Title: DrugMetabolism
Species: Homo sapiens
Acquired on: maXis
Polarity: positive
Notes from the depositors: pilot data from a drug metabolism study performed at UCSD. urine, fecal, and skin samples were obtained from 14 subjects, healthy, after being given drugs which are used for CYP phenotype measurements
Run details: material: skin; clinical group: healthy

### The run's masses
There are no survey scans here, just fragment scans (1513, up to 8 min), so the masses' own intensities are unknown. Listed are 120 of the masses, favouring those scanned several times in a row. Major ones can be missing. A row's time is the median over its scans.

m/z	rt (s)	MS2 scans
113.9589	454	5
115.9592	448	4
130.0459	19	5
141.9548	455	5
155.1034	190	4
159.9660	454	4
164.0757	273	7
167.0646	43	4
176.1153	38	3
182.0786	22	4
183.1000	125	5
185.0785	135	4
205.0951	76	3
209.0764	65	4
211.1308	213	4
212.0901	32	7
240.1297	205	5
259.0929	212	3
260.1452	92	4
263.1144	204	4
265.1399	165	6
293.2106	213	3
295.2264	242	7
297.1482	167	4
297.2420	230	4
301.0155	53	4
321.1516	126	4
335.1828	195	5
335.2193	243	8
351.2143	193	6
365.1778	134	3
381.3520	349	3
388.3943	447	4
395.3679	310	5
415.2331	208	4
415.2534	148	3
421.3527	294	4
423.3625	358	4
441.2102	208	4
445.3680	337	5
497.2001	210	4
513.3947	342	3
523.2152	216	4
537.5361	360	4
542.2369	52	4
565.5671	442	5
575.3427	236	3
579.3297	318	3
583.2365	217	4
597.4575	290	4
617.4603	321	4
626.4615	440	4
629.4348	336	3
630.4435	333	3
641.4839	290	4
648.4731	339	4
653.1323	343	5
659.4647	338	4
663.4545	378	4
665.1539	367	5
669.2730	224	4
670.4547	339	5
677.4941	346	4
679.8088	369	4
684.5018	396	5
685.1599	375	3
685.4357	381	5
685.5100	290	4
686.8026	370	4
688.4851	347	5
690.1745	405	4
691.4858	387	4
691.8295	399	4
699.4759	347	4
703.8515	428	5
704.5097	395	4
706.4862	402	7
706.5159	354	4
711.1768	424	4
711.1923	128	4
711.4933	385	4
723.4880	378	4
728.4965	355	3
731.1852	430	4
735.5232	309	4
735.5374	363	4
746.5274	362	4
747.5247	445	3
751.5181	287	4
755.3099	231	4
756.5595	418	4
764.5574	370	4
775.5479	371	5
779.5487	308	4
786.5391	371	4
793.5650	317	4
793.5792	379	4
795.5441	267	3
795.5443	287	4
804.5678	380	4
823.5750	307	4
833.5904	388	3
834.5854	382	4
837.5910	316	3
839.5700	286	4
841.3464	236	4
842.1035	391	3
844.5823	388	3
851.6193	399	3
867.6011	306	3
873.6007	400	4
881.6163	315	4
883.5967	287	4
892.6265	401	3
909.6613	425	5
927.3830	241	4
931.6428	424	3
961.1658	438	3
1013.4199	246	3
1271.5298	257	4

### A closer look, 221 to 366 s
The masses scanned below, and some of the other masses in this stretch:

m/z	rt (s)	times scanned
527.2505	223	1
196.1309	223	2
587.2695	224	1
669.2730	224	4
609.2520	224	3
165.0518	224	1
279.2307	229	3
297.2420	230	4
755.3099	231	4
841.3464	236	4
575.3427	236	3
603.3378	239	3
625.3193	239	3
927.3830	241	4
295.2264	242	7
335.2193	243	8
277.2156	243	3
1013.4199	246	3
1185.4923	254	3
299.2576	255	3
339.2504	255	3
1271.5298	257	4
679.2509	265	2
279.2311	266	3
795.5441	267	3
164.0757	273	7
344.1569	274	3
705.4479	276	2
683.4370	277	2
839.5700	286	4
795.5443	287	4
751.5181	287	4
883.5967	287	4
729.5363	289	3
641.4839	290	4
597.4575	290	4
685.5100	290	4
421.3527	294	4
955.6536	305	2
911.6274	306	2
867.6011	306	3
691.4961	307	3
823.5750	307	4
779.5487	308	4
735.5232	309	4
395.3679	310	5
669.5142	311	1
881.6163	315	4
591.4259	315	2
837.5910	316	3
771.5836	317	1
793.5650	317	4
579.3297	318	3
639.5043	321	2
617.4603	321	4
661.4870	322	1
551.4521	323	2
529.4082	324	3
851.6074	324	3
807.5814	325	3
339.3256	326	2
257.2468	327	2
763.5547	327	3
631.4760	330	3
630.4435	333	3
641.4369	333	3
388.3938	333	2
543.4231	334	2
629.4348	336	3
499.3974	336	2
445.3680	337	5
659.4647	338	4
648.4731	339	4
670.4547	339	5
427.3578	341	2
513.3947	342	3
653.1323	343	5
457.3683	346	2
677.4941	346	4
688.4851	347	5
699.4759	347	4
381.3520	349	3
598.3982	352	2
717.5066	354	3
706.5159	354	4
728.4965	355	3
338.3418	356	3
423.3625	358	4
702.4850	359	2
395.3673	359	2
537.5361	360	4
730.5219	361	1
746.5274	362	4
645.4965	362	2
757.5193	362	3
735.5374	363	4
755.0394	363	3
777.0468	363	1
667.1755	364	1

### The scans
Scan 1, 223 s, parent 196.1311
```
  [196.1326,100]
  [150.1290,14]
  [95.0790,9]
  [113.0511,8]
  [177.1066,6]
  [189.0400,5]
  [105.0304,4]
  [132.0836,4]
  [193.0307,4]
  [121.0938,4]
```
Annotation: Composition C11H18NO2+; not identified further. This scan alone may not settle the call.

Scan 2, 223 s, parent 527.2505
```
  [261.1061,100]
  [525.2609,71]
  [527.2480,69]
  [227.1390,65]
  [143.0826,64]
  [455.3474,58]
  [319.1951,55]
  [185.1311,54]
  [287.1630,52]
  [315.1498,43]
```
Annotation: Unknown.

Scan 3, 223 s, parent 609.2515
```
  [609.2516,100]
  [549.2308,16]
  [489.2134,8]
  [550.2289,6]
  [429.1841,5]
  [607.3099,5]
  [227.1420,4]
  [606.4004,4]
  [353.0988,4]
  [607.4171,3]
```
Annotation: Ion formula probably C28H42NaO13+.
Assigned peaks: 429.1841: C22H30NaO7+; 489.2134: C26H33O9+; 609.2516: C28H42NaO13+ (precursor)

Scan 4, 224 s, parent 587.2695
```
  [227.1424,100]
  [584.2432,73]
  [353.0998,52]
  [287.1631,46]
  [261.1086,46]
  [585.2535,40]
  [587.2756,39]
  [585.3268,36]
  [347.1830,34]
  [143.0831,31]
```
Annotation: Composition C28H43O13+; not identified further. Another ion of the same compound would help confirm this.

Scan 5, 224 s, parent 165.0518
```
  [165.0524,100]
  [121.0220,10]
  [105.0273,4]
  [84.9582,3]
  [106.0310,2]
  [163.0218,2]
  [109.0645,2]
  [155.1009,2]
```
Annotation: Ion formula probably C7H10NaO3+. This scan alone may not settle the call.

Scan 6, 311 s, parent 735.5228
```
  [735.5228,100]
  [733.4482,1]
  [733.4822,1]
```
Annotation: Ion formula probably C37H76NaO12+. Another ion of the same compound would help confirm this.

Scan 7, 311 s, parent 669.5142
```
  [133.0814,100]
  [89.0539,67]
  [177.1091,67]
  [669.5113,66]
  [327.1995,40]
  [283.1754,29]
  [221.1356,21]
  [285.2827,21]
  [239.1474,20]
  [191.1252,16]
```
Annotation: Ion formula probably C35H73O11+. Much of the strong signal is not assigned to this ion.

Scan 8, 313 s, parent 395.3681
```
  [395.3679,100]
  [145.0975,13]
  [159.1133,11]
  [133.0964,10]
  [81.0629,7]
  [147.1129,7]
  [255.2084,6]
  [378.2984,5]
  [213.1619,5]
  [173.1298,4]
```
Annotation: Ion formula probably C29H47+. This scan alone may not settle the call.

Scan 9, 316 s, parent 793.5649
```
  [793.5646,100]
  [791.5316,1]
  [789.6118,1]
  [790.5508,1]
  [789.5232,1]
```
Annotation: Ion formula probably C40H82NaO13+. Another ion of the same compound would help confirm this.

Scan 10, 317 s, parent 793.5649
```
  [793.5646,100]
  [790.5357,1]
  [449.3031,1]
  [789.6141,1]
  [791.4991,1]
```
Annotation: Ion formula probably C44H83NaO8P+. Another ion of the same compound would help confirm this.

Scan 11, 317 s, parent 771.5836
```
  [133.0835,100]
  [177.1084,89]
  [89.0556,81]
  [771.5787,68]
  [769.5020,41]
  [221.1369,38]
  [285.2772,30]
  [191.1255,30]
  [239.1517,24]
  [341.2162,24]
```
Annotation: C40H83O13+; most likely C40H82O13 as [M+H]+. No structure assigned. Much of the strong signal is not assigned to this ion.

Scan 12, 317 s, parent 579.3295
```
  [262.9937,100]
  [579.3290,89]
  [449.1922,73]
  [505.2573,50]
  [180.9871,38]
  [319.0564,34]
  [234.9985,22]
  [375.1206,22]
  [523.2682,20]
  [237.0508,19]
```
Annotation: Ion formula probably C28H52O10P+.
Assigned peaks: 180.9871: C4H6O6P+; 234.9985: C7H8O7P+; 237.0508: C8H14O6P+; 449.1922: C20H34O9P+; 505.2573: C24H42O9P+ (loss of C4H10O); 523.2682: C24H44O10P+ (loss of C4H8); 579.3290: C28H52O10P+ (precursor)

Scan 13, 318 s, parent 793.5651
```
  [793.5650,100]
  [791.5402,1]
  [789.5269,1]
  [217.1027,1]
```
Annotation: Appears at about the same time as scan 11, and the two masses fit one molecule, C40H82O13, as [M+H]+ there and [M+Na]+ here. Without that clue: Ion formula probably C44H83NaO8P+. Another ion of the same compound would help confirm this.

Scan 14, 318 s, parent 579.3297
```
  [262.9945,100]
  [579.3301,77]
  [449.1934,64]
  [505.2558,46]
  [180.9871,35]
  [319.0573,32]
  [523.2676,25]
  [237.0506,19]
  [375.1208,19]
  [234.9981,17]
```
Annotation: Ion formula probably C28H52O10P+.
Assigned peaks: 180.9871: C4H6O6P+; 234.9981: C7H8O7P+; 237.0506: C8H14O6P+; 449.1934: C20H34O9P+; 505.2558: C24H42O9P+ (loss of C4H10O); 523.2676: C24H44O10P+ (loss of C4H8); 579.3301: C28H52O10P+ (precursor)

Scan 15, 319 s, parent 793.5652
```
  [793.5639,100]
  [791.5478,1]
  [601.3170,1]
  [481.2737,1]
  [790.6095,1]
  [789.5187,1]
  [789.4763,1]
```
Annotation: Comes out with scan 11, and the two masses fit one molecule, C40H82O13, as [M+H]+ there and [M+Na]+ here. From this scan alone: Ion formula probably C44H83NaO8P+. Another ion of the same compound would help confirm this.

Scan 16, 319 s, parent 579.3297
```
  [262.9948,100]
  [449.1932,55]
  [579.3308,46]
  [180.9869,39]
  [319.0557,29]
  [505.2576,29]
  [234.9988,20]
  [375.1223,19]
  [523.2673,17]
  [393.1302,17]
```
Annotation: Ion formula probably C28H52O10P+. Another ion of the same compound would help confirm this.
Assigned peaks: 180.9869: C4H6O6P+; 234.9988: C7H8O7P+; 393.1302: C16H26O9P+; 449.1932: C20H34O9P+; 505.2576: C24H42O9P+ (loss of C4H10O); 523.2673: C24H44O10P+ (loss of C4H8); 579.3308: C28H52O10P+ (precursor)

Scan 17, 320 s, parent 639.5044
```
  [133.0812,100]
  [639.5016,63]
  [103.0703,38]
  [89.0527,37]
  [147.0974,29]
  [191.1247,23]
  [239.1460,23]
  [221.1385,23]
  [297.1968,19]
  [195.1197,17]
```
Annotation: No annotation.

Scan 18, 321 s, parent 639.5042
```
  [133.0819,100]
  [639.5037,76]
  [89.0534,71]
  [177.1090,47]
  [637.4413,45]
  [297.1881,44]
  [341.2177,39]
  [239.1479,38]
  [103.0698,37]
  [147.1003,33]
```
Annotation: Ion formula probably C34H71O10+.

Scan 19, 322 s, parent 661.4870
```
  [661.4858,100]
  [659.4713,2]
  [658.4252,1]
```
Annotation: Ion formula probably C34H70NaO10+. Another ion of the same compound would help confirm this.

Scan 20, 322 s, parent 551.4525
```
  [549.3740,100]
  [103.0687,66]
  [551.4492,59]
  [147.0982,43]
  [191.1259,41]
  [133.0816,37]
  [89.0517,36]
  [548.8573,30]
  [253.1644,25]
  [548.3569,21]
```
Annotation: Ion formula probably C30H63O8+. This scan alone may not settle the call.

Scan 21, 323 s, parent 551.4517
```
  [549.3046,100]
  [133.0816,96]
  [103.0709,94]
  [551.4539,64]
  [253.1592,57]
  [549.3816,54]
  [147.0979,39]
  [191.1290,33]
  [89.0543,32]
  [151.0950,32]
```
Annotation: Ion formula probably C30H63O8+.

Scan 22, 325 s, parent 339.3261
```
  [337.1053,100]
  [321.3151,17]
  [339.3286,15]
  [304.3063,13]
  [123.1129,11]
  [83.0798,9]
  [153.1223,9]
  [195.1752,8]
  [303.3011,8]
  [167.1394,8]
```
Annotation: Ion formula probably C22H43O2+. Much of the strong signal is not assigned to this ion.

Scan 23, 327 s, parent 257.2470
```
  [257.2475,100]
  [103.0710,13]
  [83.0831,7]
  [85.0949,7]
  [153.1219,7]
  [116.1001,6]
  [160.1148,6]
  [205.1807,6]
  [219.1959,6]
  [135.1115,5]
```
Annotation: Composition C16H33O2+; not identified further. This scan alone may not settle the call.

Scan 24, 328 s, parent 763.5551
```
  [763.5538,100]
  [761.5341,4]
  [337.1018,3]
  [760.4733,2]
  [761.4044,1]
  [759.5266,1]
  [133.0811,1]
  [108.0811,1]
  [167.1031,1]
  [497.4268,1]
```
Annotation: Fragments with one fitting formula: 108.0811 C7H10N+.

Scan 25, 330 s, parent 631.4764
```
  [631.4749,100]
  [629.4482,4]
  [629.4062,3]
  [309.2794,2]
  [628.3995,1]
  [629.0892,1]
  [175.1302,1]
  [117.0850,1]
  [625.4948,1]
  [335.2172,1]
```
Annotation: Composition C33H68NaO9+; not identified further. Another ion of the same compound would help confirm this.

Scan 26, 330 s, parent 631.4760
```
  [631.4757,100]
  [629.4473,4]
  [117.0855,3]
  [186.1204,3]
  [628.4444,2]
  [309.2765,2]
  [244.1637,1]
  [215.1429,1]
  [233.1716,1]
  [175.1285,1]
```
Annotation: Composition C33H68NaO9+; not identified further. Another ion of the same compound would help confirm this.

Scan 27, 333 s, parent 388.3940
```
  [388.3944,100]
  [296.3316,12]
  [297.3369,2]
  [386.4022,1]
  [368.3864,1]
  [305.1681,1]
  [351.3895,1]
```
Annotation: Likely N-Benzyldimethylstearyl ammonium, CCCCCCCCCCCCCCCCCC[N+](C)(C)Cc1ccccc1 or a close isomer (C27H50N, [M]+).
Assigned peaks: 296.3316: C20H42N+ (loss of C7H8); 388.3944: C27H50N+ (precursor)

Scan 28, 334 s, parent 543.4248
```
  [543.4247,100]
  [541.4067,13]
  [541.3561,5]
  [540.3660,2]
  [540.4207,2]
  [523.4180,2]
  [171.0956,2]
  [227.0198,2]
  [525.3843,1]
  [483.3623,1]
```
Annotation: Losses from the precursor: HF to 523.4180.

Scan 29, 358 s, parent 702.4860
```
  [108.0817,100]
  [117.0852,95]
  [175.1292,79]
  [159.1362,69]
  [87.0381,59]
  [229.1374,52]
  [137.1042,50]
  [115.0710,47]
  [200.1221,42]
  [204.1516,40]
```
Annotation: Fragments with one fitting formula: 108.0817 C7H10N+.

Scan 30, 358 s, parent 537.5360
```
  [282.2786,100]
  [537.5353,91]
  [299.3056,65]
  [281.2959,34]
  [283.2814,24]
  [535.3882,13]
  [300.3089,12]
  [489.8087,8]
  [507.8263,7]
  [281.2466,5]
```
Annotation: [M+H]+ of C34H68N2O2; a weak lead is N-[2-(hexadecanoylamino)ethyl]hexadecanamide, CCCCCCCCCCCCCCCC(=O)NCCNC(=O)CCCCCCCCCCCCCCC or something close to it. Class: Fatty Acyls.
Assigned peaks: 281.2466: C18H33O2+; 281.2959: C18H37N2+; 282.2786: C18H36NO+; 299.3056: C18H39N2O+; 537.5353: C34H69N2O2+ (precursor)

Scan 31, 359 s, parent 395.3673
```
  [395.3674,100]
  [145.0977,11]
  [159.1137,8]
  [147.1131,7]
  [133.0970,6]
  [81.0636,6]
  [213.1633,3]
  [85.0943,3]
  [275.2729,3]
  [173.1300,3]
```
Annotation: Ion formula probably C29H47+.

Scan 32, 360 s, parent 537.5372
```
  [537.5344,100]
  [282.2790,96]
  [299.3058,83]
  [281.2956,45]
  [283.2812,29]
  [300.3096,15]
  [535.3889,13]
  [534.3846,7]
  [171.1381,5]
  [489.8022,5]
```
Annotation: [M+H]+ of C34H68N2O2; a weak lead is N-[2-(hexadecanoylamino)ethyl]hexadecanamide, CCCCCCCCCCCCCCCC(=O)NCCNC(=O)CCCCCCCCCCCCCCC or something close to it. This scan alone may not settle the call.
Assigned peaks: 171.1381: C10H19O2+; 281.2956: C18H37N2+; 282.2790: C18H36NO+; 299.3058: C18H39N2O+; 537.5344: C34H69N2O2+ (precursor)

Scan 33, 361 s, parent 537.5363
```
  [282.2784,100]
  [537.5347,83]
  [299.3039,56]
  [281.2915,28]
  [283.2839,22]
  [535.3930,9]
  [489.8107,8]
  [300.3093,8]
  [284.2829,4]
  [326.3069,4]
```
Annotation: [M+H]+ of C34H68N2O2; a weak lead is N-[2-(hexadecanoylamino)ethyl]hexadecanamide, CCCCCCCCCCCCCCCC(=O)NCCNC(=O)CCCCCCCCCCCCCCC or something close to it.
Assigned peaks: 281.2915: C18H37N2+; 282.2784: C18H36NO+; 299.3039: C18H39N2O+; 326.3069: C20H40NO2+; 537.5347: C34H69N2O2+ (precursor)

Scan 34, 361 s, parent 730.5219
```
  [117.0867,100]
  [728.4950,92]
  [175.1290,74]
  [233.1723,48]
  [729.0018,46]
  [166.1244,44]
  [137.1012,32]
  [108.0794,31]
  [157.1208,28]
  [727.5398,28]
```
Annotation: Ion formula probably C41H74NNaO6P+. Another ion of the same compound would help confirm this.

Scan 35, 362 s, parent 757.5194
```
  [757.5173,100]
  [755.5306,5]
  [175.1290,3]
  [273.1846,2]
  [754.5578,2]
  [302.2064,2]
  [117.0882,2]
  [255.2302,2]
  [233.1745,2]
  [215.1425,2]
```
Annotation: No annotation.

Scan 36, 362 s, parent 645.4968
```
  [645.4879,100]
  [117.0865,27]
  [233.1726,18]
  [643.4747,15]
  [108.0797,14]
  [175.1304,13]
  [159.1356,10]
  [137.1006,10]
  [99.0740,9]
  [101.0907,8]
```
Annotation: Ion formula probably C34H70NaO9+. Another ion of the same compound would help confirm this.

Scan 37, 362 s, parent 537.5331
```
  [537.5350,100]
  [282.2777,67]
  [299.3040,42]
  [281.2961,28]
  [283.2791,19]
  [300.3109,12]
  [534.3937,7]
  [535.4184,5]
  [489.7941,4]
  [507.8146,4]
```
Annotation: [M+H]+ of C34H68N2O2; a weak lead is N-[2-(hexadecanoylamino)ethyl]hexadecanamide, CCCCCCCCCCCCCCCC(=O)NCCNC(=O)CCCCCCCCCCCCCCC or something close to it. This scan alone may not settle the call.
Assigned peaks: 281.2961: C18H37N2+; 282.2777: C18H36NO+; 299.3040: C18H39N2O+; 537.5350: C34H69N2O2+ (precursor)

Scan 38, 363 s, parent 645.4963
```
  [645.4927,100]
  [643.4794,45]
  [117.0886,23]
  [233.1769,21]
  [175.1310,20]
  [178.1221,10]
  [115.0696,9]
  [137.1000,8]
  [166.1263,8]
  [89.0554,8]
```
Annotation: Ion formula probably C34H70NaO9+. Another ion of the same compound would help confirm this.

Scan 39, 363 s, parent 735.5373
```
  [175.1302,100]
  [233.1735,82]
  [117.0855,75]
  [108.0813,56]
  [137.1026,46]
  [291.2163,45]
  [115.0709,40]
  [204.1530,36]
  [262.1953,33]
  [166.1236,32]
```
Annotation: Fragments with one fitting formula: 166.1236 C10H16NO+, 108.0813 C7H10N+.

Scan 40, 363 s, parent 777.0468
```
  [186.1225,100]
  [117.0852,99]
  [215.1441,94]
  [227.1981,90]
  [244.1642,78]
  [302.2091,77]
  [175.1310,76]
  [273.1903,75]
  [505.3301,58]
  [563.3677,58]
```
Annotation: Unassigned.

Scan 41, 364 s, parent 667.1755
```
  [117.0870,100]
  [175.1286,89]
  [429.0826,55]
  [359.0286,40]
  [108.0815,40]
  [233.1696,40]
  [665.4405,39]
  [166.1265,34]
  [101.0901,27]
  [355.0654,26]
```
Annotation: Likely siloxane background ion. This scan alone may not settle the call.

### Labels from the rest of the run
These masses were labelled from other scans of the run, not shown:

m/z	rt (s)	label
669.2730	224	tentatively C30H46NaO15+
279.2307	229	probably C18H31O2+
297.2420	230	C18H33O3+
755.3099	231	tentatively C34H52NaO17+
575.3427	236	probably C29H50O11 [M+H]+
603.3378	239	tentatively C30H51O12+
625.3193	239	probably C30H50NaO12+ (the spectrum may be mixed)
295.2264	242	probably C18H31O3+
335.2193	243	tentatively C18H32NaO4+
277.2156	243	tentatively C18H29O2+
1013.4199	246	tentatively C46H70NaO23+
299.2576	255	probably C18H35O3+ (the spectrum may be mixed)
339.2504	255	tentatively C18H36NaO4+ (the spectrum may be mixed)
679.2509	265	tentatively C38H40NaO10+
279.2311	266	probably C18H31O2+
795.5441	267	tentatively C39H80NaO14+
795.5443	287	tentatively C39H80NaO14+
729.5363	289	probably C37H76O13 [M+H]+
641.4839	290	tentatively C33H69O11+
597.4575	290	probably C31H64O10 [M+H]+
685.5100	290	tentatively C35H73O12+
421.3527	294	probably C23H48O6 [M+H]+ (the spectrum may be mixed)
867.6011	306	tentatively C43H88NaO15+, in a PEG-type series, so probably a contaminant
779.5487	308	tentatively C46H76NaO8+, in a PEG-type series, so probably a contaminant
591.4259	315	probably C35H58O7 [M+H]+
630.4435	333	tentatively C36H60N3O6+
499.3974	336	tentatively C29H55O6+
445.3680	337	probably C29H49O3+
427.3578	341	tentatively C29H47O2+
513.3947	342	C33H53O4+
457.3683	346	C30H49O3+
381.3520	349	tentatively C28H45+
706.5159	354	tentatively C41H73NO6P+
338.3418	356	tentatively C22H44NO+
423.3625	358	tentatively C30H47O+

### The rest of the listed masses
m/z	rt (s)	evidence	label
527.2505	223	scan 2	not assigned
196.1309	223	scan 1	probably C11H18NO2+
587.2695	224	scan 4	probably C28H43O13+
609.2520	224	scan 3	tentatively C28H42NaO13+
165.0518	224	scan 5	tentatively C7H10NaO3+
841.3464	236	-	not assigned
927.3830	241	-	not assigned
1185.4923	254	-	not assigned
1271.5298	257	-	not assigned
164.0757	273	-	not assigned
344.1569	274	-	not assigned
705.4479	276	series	likely an ethoxylated polymer, one of a series 44.026 Da apart in neutral mass
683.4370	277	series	likely an ethoxylated polymer, one of a series 44.026 Da apart in neutral mass
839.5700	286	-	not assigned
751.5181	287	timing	probably [M+Na]+ of the molecule that gives 729.5363 (C37H76O13)
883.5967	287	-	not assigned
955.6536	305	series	likely an ethoxylated polymer, one of a series 44.026 Da apart in neutral mass
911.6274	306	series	likely an ethoxylated polymer, one of a series 44.026 Da apart in neutral mass
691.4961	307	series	likely an ethoxylated polymer, one of a series 44.026 Da apart in neutral mass
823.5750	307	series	likely an ethoxylated polymer, one of a series 44.026 Da apart in neutral mass
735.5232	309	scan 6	tentatively C37H76NaO12+, in a PEG-type series, so probably a contaminant
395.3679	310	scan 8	tentatively C29H47+
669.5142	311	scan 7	tentatively C35H73O11+ (the spectrum may be mixed)
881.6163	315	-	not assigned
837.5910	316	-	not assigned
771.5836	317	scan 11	probably C40H82O13 [M+H]+ (the spectrum may be mixed)
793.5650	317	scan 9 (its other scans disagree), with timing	probably [M+Na]+ of the molecule that gives 771.5836 (C40H82O13)
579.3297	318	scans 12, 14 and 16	tentatively C28H52O10P+
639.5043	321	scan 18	tentatively C34H71O10+
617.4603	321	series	likely an ethoxylated polymer, one of a series 44.026 Da apart in neutral mass
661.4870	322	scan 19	tentatively C34H70NaO10+, in a PEG-type series, so probably a contaminant
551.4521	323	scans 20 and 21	tentatively C30H63O8+
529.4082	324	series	likely an ethoxylated polymer, one of a series 44.026 Da apart in neutral mass
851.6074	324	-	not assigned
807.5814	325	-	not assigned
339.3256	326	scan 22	tentatively C22H43O2+ (the spectrum may be mixed)
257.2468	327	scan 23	probably C16H33O2+
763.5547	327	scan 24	not assigned
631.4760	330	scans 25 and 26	probably C33H68NaO9+
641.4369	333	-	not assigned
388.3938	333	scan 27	likely N-Benzyldimethylstearyl ammonium or an isomer, C27H50N [M]+, usually a lab contaminant
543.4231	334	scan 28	not assigned
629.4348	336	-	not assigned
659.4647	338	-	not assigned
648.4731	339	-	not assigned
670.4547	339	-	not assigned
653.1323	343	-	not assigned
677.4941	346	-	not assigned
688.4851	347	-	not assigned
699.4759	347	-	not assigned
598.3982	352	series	likely an ethoxylated polymer, one of a series 44.026 Da apart in neutral mass
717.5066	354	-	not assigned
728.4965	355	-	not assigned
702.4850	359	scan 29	not assigned
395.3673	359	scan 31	tentatively C29H47+
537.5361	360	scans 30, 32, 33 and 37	tentatively N-[2-(hexadecanoylamino)ethyl]hexadecanamide or an isomer, C34H68N2O2 [M+H]+, usually a lab contaminant
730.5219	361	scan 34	tentatively C41H74NNaO6P+
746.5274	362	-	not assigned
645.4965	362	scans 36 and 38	tentatively C34H70NaO9+
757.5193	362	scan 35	not assigned
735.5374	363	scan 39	not assigned
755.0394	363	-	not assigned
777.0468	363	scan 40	not assigned
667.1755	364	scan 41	probably a siloxane background ion

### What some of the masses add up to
- At 289 s, 2 masses probably come from one molecule, C37H76O13: 729.5363 [M+H]+ and 751.5181 [M+Na]+.
- At 317 s, 2 masses probably come from one molecule, C40H82O13: 771.5836 [M+H]+ and 793.5650 [M+Na]+.